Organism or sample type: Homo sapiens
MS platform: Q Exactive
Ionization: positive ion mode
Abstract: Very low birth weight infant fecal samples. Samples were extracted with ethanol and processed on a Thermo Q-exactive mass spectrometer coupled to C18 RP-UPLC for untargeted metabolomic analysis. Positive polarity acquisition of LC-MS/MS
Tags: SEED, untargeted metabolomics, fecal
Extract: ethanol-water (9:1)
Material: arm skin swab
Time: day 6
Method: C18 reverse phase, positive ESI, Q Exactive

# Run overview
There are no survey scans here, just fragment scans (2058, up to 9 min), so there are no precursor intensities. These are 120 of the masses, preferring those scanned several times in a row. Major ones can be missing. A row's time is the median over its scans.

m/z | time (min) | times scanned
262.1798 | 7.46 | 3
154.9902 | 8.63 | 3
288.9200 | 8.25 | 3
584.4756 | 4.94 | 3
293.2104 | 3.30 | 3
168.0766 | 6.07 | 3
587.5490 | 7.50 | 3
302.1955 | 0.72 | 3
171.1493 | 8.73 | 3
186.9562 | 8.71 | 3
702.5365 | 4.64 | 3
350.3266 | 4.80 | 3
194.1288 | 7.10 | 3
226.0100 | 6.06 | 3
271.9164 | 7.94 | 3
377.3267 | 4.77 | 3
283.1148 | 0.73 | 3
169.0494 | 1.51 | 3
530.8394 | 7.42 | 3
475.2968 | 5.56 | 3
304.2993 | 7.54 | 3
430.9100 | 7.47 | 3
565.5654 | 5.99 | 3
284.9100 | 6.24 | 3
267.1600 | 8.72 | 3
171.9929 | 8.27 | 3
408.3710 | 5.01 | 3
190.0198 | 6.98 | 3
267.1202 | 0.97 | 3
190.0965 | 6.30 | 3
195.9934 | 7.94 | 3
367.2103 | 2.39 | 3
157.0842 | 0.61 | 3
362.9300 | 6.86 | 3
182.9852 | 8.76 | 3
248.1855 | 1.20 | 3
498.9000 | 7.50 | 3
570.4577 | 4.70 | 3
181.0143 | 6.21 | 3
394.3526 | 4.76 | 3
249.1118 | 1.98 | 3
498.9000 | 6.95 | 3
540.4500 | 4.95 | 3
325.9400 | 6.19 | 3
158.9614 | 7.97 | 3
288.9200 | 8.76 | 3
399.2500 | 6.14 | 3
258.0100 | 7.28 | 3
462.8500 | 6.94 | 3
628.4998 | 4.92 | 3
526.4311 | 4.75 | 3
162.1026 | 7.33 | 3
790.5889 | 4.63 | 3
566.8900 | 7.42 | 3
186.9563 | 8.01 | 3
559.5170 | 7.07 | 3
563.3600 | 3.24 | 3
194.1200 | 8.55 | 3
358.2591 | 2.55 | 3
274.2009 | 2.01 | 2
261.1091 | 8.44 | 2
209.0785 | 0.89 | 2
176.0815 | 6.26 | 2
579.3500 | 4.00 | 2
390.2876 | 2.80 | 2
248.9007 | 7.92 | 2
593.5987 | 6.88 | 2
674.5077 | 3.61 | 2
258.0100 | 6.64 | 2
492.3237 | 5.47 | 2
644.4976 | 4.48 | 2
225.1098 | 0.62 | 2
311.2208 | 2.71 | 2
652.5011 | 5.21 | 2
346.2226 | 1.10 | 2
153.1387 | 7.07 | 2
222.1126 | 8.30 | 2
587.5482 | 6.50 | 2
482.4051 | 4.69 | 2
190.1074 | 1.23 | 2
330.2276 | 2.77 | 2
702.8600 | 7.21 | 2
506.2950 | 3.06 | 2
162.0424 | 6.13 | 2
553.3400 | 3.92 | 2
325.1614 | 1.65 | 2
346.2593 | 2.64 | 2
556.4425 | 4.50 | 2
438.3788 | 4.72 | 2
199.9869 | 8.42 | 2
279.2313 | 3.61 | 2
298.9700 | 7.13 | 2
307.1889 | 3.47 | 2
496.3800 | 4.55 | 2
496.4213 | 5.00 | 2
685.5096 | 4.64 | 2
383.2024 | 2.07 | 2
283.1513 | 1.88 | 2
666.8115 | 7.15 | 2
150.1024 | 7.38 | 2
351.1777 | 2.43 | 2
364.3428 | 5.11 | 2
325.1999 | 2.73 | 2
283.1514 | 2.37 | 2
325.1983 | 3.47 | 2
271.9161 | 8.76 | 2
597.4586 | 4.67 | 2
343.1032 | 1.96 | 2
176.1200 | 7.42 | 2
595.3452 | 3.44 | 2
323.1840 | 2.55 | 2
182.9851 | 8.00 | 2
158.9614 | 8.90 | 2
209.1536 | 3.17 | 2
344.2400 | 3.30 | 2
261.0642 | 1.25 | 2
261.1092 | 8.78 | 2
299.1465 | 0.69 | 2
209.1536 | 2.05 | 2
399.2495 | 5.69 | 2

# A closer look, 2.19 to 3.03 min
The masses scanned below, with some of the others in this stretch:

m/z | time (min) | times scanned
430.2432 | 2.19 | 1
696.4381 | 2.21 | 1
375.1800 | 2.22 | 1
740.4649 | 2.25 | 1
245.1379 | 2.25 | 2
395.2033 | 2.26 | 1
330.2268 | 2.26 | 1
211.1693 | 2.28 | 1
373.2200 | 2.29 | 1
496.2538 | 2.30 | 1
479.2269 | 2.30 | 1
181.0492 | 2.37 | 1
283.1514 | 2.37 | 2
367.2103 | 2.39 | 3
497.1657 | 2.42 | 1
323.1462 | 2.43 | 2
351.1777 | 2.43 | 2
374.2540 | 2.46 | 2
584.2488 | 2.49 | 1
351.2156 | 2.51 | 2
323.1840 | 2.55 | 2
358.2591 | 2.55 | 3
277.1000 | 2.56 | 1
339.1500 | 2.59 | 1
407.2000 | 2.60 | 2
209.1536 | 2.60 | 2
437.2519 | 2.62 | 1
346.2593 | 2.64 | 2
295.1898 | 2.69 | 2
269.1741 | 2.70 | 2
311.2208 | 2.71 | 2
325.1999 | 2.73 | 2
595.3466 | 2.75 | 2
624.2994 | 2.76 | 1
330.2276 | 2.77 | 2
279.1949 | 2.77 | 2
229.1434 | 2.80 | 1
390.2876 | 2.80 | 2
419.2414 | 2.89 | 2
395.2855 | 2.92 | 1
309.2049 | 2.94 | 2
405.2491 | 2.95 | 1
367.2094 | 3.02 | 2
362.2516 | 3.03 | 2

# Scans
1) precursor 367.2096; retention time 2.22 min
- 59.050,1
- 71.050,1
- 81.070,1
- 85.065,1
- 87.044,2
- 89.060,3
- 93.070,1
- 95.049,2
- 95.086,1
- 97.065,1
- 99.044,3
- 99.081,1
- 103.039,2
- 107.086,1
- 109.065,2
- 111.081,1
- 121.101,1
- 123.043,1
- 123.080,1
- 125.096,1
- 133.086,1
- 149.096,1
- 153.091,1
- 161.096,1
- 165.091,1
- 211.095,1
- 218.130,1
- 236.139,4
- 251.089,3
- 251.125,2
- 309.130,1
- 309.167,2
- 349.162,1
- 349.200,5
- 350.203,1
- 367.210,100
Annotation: Tentatively delta14-9-PhytoF, CCC(O)C=CC(O)C1CC(O)C(CCCCCCCC(=O)O)O1 or a related isomer (C18H32O6, [M+Na]+).
Annotated peaks: 59.050: C3H7O+ | 71.050: C4H7O+ | 81.070: C6H9+ | 85.065: C5H9O+ | 87.044: C4H7O2+ | 89.060: C4H9O2+ | 93.070: C7H9+ | 95.049: C6H7O+ | 95.086: C7H11+ | 97.065: C6H9O+ | 99.044: C5H7O2+ | 99.081: C6H11O+ | 103.039: C4H7O3+ | 107.086: C8H11+ | 109.065: C7H9O+ | 111.081: C7H11O+ | 123.043: C5H8NaO2+ | 123.080: C8H11O+ | 125.096: C8H13O+ | 133.086: C6H13O3+ | 149.096: C10H13O+ | 153.091: C9H13O2+ | 161.096: C11H13O+ | 165.091: C10H13O2+ | 211.095: C9H16NaO4+ | 251.089: C11H16NaO5+ | 251.125: C12H20NaO4+ | 309.130: C14H22NaO6+ loss of C4H10 | 309.167: C15H26NaO5+ loss of C3H6O | 349.200: C18H30NaO5+ loss of H2O | 367.210: precursor

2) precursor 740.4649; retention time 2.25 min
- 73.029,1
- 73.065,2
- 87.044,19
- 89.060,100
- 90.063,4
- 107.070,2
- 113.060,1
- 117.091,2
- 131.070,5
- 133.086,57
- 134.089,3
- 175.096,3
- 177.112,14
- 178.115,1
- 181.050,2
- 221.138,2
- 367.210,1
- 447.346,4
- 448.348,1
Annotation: [M+NH4]+ of C32H66O17, probably HO-PEG16-OH, OCCOCCOCCOCCOCCOCCOCCOCCOCCOCCOCCOCCOCCOCCOCCOCCO. Class: Organooxygen compounds.
Annotated peaks: 87.044: C4H7O2+ | 89.060: C4H9O2+ (*CCOCCO) | 131.070: C6H11O3+ | 133.086: C6H13O3+ (*CCOCCOCCO) | 177.112: C8H17O4+ (*CCOCCOCCOCCO)
Ranked candidates for C32H66O17 [M+NH4]+: 0.84 HO-PEG16-OH, OCCOCCOCCOCCOCCOCCOCCOCCOCCOCCOCCOCCOCCOCCOCCOCCO | 0.16 other

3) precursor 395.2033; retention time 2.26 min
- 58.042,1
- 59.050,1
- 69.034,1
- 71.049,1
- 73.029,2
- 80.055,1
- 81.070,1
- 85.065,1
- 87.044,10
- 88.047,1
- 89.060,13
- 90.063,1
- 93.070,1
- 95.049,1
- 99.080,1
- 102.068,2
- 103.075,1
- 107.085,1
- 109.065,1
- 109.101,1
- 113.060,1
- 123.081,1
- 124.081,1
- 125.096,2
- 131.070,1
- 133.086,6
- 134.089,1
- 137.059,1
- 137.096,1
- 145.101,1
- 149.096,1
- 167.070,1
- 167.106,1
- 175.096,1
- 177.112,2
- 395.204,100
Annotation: C19H32NaO7+; most likely C19H32O7 as [M+Na]+. No structure assigned. Another ion of the same compound would help confirm this.
Annotated peaks: 59.050: C3H7O+ | 69.034: C4H5O+ | 71.049: C4H7O+ | 73.029: C3H5O2+ | 81.070: C6H9+ | 85.065: C5H9O+ | 87.044: C4H7O2+ | 89.060: C4H9O2+ | 93.070: C7H9+ | 95.049: C6H7O+ | 99.080: C6H11O+ | 103.075: C5H11O2+ | 107.085: C8H11+ | 109.065: C7H9O+ | 109.101: C8H13+ | 113.060: C6H9O2+ | 123.081: C8H11O+ | 125.096: C8H13O+ | 131.070: C6H11O3+ | 133.086: C6H13O3+ | 137.059: C8H9O2+ | 137.096: C9H13O+ | 145.101: C11H13+ | 149.096: C10H13O+ | 167.070: C9H11O3+ | 167.106: C10H15O2+ | 175.096: C8H15O4+ | 177.112: C8H17O4+ | 395.204: precursor

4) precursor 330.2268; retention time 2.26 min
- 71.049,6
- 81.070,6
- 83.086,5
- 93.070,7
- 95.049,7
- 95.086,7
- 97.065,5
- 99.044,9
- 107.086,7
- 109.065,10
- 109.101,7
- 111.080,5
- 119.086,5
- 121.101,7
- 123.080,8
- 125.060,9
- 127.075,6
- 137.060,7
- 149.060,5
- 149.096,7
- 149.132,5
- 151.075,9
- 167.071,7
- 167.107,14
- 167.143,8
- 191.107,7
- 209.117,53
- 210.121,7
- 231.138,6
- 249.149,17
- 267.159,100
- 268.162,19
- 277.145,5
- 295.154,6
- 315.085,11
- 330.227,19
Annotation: C17H32NO5+; most likely C17H28O5 as [M+NH4]+. No structure assigned.
Annotated peaks: 71.049: C4H7O+ | 81.070: C6H9+ | 83.086: C6H11+ | 93.070: C7H9+ | 95.049: C6H7O+ | 95.086: C7H11+ | 97.065: C6H9O+ | 99.044: C5H7O2+ | 107.086: C8H11+ | 109.065: C7H9O+ | 109.101: C8H13+ | 111.080: C7H11O+ | 119.086: C9H11+ | 123.080: C8H11O+ | 125.060: C7H9O2+ | 127.075: C7H11O2+ | 137.060: C8H9O2+ | 149.060: C9H9O2+ | 149.096: C10H13O+ | 149.132: C11H17+ | 151.075: C9H11O2+ | 167.071: C9H11O3+ | 167.107: C10H15O2+ | 167.143: C11H19O+ | 231.138: C15H19O2+ | 249.149: C15H21O3+ | 267.159: C15H23O4+ | 330.227: precursor
Ranked candidates for C17H28O5 [M+NH4]+: 0.23 Arteether, CCOC1OC2OC3(C)CCC4C(C)CCC(C1C)C24OO3 | 0.77 other

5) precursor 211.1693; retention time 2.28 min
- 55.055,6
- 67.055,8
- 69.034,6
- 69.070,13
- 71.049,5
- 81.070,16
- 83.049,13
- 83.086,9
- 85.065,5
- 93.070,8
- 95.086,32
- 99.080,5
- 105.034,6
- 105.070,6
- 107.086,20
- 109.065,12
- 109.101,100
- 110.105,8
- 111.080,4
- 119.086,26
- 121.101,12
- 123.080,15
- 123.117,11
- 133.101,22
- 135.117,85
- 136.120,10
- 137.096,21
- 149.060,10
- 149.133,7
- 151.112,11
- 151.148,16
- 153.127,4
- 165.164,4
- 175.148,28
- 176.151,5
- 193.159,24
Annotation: C13H23O2+; most likely C13H22O2 as [M+H]+. No structure assigned.
Annotated peaks: 55.055: C4H7+ | 67.055: C5H7+ | 69.034: C4H5O+ | 69.070: C5H9+ | 71.049: C4H7O+ | 81.070: C6H9+ | 83.049: C5H7O+ | 83.086: C6H11+ | 85.065: C5H9O+ | 93.070: C7H9+ | 95.086: C7H11+ | 99.080: C6H11O+ | 105.070: C8H9+ | 107.086: C8H11+ | 109.065: C7H9O+ | 109.101: C8H13+ | 123.080: C8H11O+ loss of C5H12O | 123.117: C9H15+ loss of C4H8O2 | 133.101: C10H13+ | 135.117: C10H15+ loss of C3H8O2 | 137.096: C9H13O+ loss of C4H10O | 149.133: C11H17+ loss of C2H6O2 | 151.112: C10H15O+ loss of C3H8O | 151.148: C11H19+ loss of C2H4O2 | 175.148: C13H19+ loss of 2 H2O | 193.159: C13H21O+ loss of H2O

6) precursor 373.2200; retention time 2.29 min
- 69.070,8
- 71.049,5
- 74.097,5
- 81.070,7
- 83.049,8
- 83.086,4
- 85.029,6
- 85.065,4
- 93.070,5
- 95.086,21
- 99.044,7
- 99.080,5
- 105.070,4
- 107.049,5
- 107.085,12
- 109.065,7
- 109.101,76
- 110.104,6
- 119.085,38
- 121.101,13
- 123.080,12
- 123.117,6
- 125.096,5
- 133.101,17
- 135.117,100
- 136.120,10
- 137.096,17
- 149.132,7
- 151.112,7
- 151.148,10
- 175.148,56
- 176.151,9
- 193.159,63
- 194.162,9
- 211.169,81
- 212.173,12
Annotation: Comes out with scan 3, and the two masses fit one molecule, C19H32O7, as [M+Na]+ there and [M+H]+ here. The ion is then C19H33O7+.
Annotated peaks: 69.070: C5H9+ | 71.049: C4H7O+ | 81.070: C6H9+ | 83.049: C5H7O+ | 83.086: C6H11+ | 85.029: C4H5O2+ | 93.070: C7H9+ | 95.086: C7H11+ | 99.044: C5H7O2+ | 99.080: C6H11O+ | 105.070: C8H9+ | 107.049: C7H7O+ | 107.085: C8H11+ | 109.065: C7H9O+ | 109.101: C8H13+ | 119.085: C9H11+ | 123.080: C8H11O+ | 123.117: C9H15+ | 125.096: C8H13O+ | 133.101: C10H13+ | 135.117: C10H15+ | 137.096: C9H13O+ | 149.132: C11H17+ | 151.112: C10H15O+ | 151.148: C11H19+ | 175.148: C13H19+ | 193.159: C13H21O+ | 211.169: C13H23O2+
Ranked candidates for C19H32O7 [M+H]+: 0.12 CC1=CC(=O)CC(C)(C)C1CCC(C)OC1OC(CO)C(O)C(O)C1O | 0.88 other

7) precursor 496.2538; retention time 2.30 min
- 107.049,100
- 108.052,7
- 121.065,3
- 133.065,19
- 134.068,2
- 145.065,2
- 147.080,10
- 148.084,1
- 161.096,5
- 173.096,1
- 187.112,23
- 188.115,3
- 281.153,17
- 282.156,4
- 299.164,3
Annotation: Tentatively OCC1OC(OC(CCc2ccc(O)cc2)CC(O)CCc2ccc(O)cc2)C(O)C(O)C1O or a related isomer (C25H34O9, [M+NH4]+).
Annotated peaks: 107.049: C7H7O+ | 133.065: C9H9O+ | 147.080: C10H11O+ | 161.096: C11H13O+ | 187.112: C13H15O+

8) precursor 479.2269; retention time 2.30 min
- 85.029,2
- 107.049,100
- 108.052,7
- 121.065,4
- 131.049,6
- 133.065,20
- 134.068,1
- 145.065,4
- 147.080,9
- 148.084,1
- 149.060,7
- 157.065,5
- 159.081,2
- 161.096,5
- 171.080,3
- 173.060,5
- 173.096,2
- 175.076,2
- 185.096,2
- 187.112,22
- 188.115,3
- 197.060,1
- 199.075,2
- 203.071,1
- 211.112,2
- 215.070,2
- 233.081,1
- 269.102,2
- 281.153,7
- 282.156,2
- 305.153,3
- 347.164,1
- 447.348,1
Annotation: Elutes with scan 7, and the two masses fit one molecule, C25H34O9, as [M+NH4]+ there and [M+H]+ here. Tentatively OCC1OC(OC(CCc2ccc(O)cc2)CC(O)CCc2ccc(O)cc2)C(O)C(O)C1O or a related isomer (C25H34O9, [M+H]+).
Annotated peaks: 107.049: C7H7O+ | 131.049: C9H7O+ | 133.065: C9H9O+ | 145.065: C10H9O+ | 147.080: C10H11O+ | 149.060: C9H9O2+ | 157.065: C11H9O+ | 161.096: C11H13O+ | 173.060: C11H9O2+ | 187.112: C13H15O+ | 281.153: C19H21O2+

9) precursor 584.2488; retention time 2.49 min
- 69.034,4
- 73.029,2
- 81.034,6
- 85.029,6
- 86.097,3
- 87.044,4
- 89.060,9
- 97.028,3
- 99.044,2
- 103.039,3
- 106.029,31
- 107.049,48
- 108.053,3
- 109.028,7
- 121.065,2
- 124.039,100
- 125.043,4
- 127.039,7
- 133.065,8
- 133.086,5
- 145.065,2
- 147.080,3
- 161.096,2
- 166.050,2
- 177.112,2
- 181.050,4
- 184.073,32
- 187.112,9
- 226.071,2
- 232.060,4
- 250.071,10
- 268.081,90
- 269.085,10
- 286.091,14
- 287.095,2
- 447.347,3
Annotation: Tentative formulas, best first: C31H38NO10+ 0.21. Fragments with one fitting formula: 89.060 C4H9O2+, 85.029 C4H5O2+.

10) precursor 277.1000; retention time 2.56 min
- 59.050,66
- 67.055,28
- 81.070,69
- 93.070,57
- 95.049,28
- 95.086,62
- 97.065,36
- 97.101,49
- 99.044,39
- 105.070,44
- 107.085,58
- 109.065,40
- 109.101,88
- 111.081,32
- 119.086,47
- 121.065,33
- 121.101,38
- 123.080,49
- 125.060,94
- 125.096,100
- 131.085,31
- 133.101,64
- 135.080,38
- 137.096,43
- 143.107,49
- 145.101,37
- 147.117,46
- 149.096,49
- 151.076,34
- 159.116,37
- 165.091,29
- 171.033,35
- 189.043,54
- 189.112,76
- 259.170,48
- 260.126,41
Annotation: Tentative formulas, best first: C14H17N2O2S+ 0.38. Fragments with one fitting formula: 159.116 C12H15+, 147.117 C11H15+, 145.101 C11H13+, 133.101 C10H13+, 131.085 C10H11+, 119.086 C9H11+, 109.101 C8H13+, 107.085 C8H11+, 105.070 C8H9+, 97.101 C7H13+, 95.086 C7H11+, 93.070 C7H9+, 81.070 C6H9+, 67.055 C5H7+, 59.050 C3H7O+.

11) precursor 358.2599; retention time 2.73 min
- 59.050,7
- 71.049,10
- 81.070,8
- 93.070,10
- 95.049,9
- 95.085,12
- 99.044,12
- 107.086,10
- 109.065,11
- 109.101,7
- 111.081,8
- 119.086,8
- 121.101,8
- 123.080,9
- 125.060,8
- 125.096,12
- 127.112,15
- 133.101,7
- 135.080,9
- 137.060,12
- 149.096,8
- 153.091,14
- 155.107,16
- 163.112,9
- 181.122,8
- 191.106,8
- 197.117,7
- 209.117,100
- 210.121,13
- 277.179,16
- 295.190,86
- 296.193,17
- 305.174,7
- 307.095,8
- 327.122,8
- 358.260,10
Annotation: Tentative composition C19H36NO5+.
Annotated peaks: 59.050: C3H7O+ | 71.049: C4H7O+ | 81.070: C6H9+ | 93.070: C7H9+ | 95.049: C6H7O+ | 95.085: C7H11+ | 99.044: C5H7O2+ | 107.086: C8H11+ | 109.065: C7H9O+ | 109.101: C8H13+ | 111.081: C7H11O+ | 119.086: C9H11+ | 123.080: C8H11O+ | 125.060: C7H9O2+ | 125.096: C8H13O+ | 127.112: C8H15O+ | 133.101: C10H13+ | 135.080: C9H11O+ | 137.060: C8H9O2+ | 149.096: C10H13O+ | 153.091: C9H13O2+ | 155.107: C9H15O2+ | 163.112: C11H15O+ | 181.122: C11H17O2+ | 191.106: C12H15O2+ | 197.117: C11H17O3+ | 277.179: C17H25O3+ | 295.190: C17H27O4+ | 358.260: precursor

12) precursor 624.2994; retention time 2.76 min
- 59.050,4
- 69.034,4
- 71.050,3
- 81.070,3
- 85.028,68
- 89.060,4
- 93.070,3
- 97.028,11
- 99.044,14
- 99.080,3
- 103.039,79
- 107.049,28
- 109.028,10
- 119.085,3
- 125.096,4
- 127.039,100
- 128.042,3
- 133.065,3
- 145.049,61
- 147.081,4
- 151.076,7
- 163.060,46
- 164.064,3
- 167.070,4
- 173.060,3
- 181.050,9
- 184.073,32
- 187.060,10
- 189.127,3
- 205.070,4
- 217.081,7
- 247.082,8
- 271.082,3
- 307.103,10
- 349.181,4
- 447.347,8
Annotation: Tentative formulas, best first: C31H46NO12+ 0.16. Fragments with one fitting formula: 151.076 C9H11O2+, 103.039 C4H7O3+, 85.028 C4H5O2+.

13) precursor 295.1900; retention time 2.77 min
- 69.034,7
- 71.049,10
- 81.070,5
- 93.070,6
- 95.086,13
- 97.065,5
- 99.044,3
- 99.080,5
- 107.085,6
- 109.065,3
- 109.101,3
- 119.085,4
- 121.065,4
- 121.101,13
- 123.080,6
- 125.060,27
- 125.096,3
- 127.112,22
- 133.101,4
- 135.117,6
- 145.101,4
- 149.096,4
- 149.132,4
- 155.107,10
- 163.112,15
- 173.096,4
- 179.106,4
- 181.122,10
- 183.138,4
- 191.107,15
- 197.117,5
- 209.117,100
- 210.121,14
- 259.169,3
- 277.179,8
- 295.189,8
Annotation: C17H27O4+; most likely C17H26O4 as [M+H]+. No structure assigned.
Annotated peaks: 69.034: C4H5O+ | 71.049: C4H7O+ | 81.070: C6H9+ | 93.070: C7H9+ | 95.086: C7H11+ | 97.065: C6H9O+ | 99.080: C6H11O+ | 107.085: C8H11+ | 119.085: C9H11+ | 121.065: C8H9O+ | 123.080: C8H11O+ | 125.060: C7H9O2+ | 127.112: C8H15O+ | 135.117: C10H15+ | 145.101: C11H13+ | 149.132: C11H17+ | 155.107: C9H15O2+ | 163.112: C11H15O+ | 179.106: C11H15O2+ | 181.122: C11H17O2+ | 191.107: C12H15O2+ | 197.117: C11H17O3+ loss of C6H10O | 209.117: C12H17O3+ loss of C5H10O | 277.179: C17H25O3+ loss of H2O | 295.189: precursor

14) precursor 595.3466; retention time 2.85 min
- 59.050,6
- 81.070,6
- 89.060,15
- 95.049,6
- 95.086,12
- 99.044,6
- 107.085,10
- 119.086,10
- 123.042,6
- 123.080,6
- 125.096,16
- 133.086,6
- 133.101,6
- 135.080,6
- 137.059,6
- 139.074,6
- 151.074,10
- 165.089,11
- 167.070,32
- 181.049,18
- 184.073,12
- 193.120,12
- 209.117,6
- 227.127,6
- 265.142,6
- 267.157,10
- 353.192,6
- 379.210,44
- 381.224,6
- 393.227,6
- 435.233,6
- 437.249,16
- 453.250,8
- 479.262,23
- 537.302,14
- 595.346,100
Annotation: Tentative composition C30H52NaO10+. This scan alone may not settle the call.
Annotated peaks: 59.050: C3H7O+ | 81.070: C6H9+ | 89.060: C4H9O2+ | 95.049: C6H7O+ | 95.086: C7H11+ | 99.044: C5H7O2+ | 107.085: C8H11+ | 119.086: C9H11+ | 123.042: C5H8NaO2+ | 123.080: C8H11O+ | 125.096: C8H13O+ | 133.086: C6H13O3+ | 133.101: C10H13+ | 135.080: C9H11O+ | 137.059: C8H9O2+ | 139.074: C8H11O2+ | 165.089: C8H14NaO2+ | 167.070: C9H11O3+ | 181.049: C9H9O4+ | 193.120: C10H18NaO2+ | 209.117: C12H17O3+ | 227.127: C12H19O4+ | 265.142: C13H22NaO4+ | 267.157: C13H24NaO4+ | 353.192: C17H30NaO6+ | 381.224: C19H34NaO6+ | 435.233: C22H36NaO7+ | 437.249: C22H38NaO7+ | 453.250: C24H37O8+ | 479.262: C24H40NaO8+ | 537.302: C27H46NaO9+ loss of C3H6O | 595.346: precursor

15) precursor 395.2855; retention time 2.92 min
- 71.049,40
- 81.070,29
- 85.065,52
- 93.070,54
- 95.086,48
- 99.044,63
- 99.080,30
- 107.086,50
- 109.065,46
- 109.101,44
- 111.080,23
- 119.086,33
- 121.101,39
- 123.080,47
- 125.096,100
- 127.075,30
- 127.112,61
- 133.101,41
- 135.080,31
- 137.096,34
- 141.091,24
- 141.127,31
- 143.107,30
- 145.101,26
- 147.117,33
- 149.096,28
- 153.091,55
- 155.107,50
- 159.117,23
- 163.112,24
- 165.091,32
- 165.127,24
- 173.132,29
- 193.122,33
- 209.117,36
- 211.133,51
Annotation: Fragments with one fitting formula: 173.132 C13H17+, 159.117 C12H15+, 147.117 C11H15+, 145.101 C11H13+, 133.101 C10H13+, 119.086 C9H11+, 109.101 C8H13+, 107.086 C8H11+, 95.086 C7H11+, 93.070 C7H9+, 81.070 C6H9+, 71.049 C4H7O+.

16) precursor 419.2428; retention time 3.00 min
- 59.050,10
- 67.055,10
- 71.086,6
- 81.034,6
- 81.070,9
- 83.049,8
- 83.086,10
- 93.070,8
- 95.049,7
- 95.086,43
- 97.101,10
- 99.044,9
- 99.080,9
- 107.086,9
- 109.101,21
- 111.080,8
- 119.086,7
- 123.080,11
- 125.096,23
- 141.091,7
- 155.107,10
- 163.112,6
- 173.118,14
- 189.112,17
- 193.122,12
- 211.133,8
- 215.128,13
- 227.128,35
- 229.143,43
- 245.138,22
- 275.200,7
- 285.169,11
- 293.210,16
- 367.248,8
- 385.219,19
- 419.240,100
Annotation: Tentative formulas, best first: C24H35O6+ 0.61. Top candidate: [M+H]+ of C24H34O6. If C24H35O6+: fragments: 293.210 C18H29O3+, 285.169 C15H25O5+, 275.200 C18H27O2+, 245.138 C12H21O5+, 229.143 C12H21O4+, 227.128 C12H19O4+, 215.128 C11H19O4+, 211.133 C12H19O3+, 193.122 C12H17O2+, 189.112 C9H17O4+, 173.118 C9H17O3+, 163.112 C11H15O+, 155.107 C9H15O2+, 141.091 C8H13O2+, 125.096 C8H13O+, 123.080 C8H11O+, 119.086 C9H11+, 111.080 C7H11O+, 109.101 C8H13+, 107.086 C8H11+, 99.080 C6H11O+, 99.044 C5H7O2+, 97.101 C7H13+, 95.086 C7H11+, 95.049 C6H7O+, 93.070 C7H9+, 83.086 C6H11+, 83.049 C5H7O+, 81.070 C6H9+, 81.034 C5H5O+, 71.086 C5H11+, 67.055 C5H7+, 59.050 C3H7O+.

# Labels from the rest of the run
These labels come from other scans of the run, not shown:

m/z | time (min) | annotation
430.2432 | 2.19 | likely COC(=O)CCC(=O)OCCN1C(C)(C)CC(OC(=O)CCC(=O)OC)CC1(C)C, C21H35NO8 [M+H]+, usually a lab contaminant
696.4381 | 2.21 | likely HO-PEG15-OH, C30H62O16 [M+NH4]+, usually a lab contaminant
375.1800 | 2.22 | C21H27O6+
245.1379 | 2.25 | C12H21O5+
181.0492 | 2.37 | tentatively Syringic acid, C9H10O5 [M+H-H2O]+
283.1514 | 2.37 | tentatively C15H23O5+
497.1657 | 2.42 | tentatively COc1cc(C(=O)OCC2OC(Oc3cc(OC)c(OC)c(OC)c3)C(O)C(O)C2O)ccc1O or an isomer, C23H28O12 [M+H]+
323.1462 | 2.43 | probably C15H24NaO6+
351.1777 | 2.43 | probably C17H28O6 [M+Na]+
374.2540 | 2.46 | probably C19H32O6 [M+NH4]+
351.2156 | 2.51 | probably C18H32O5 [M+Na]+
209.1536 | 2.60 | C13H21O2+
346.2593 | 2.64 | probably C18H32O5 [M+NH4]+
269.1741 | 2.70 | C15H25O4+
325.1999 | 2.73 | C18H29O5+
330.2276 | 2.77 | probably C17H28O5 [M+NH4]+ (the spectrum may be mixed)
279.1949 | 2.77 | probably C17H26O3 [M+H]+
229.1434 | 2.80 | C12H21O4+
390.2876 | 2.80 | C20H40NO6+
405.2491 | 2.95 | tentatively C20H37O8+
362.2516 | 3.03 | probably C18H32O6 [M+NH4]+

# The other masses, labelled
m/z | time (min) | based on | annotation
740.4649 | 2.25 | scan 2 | likely HO-PEG16-OH, C32H66O17 [M+NH4]+, usually a lab contaminant
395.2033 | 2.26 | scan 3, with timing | probably [M+Na]+ of the molecule that gives 373.2200 (C19H32O7)
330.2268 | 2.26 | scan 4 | probably C17H28O5 [M+NH4]+
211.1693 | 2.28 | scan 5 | probably C13H22O2 [M+H]+
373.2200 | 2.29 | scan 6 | probably C19H32O7 [M+H]+
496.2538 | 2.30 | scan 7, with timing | probably [M+NH4]+ of the molecule that gives 479.2269 (C25H34O9)
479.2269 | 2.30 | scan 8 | tentatively OCC1OC(OC(CCc2ccc(O)cc2)CC(O)CCc2ccc(O)cc2)C(O)C(O)C1O or an isomer, C25H34O9 [M+H]+
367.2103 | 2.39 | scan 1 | tentatively delta14-9-PhytoF or an isomer, C18H32O6 [M+Na]+
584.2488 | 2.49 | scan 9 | no label
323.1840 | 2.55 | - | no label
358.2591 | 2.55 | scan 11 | tentatively C19H36NO5+
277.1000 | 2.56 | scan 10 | no label
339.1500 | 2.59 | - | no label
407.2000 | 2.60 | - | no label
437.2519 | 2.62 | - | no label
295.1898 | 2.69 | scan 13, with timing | probably [M+H-H2O]+ of the molecule that gives 330.2276 (C17H28O5)
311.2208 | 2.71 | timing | probably [M+H-H2O]+ of the molecule that gives 346.2593 (C18H32O5)
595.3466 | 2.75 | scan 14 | tentatively C30H52NaO10+
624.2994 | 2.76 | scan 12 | no label
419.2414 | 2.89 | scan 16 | no label
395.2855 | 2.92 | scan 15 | no label
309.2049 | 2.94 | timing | probably [M+H-2H2O]+ of the molecule that gives 362.2516 (C18H32O6)
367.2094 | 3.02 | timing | probably [M+Na]+ of the molecule that gives 362.2516 (C18H32O6)

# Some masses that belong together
- At 2.29 min, 2 masses probably come from one molecule, C19H32O7: 373.2200 [M+H]+ and 395.2033 [M+Na]+.
- At 2.30 min, 2 masses probably come from one molecule, tentatively OCC1OC(OC(CCc2ccc(O)cc2)CC(O)CCc2ccc(O)cc2)C(O)C(O)C1O or an isomer (C25H34O9): 479.2269 [M+H]+ and 496.2538 [M+NH4]+.
- At 2.64 min, 2 masses probably come from one molecule, C18H32O5: 346.2593 [M+NH4]+ and 311.2208 [M+H-H2O]+.
- At 2.77 min, 2 masses probably come from one molecule, C17H28O5: 330.2276 [M+NH4]+ and 295.1898 [M+H-H2O]+.
- At 3.03 min, 3 masses probably come from one molecule, C18H32O6: 362.2516 [M+NH4]+, 367.2094 [M+Na]+ and 309.2049 [M+H-2H2O]+.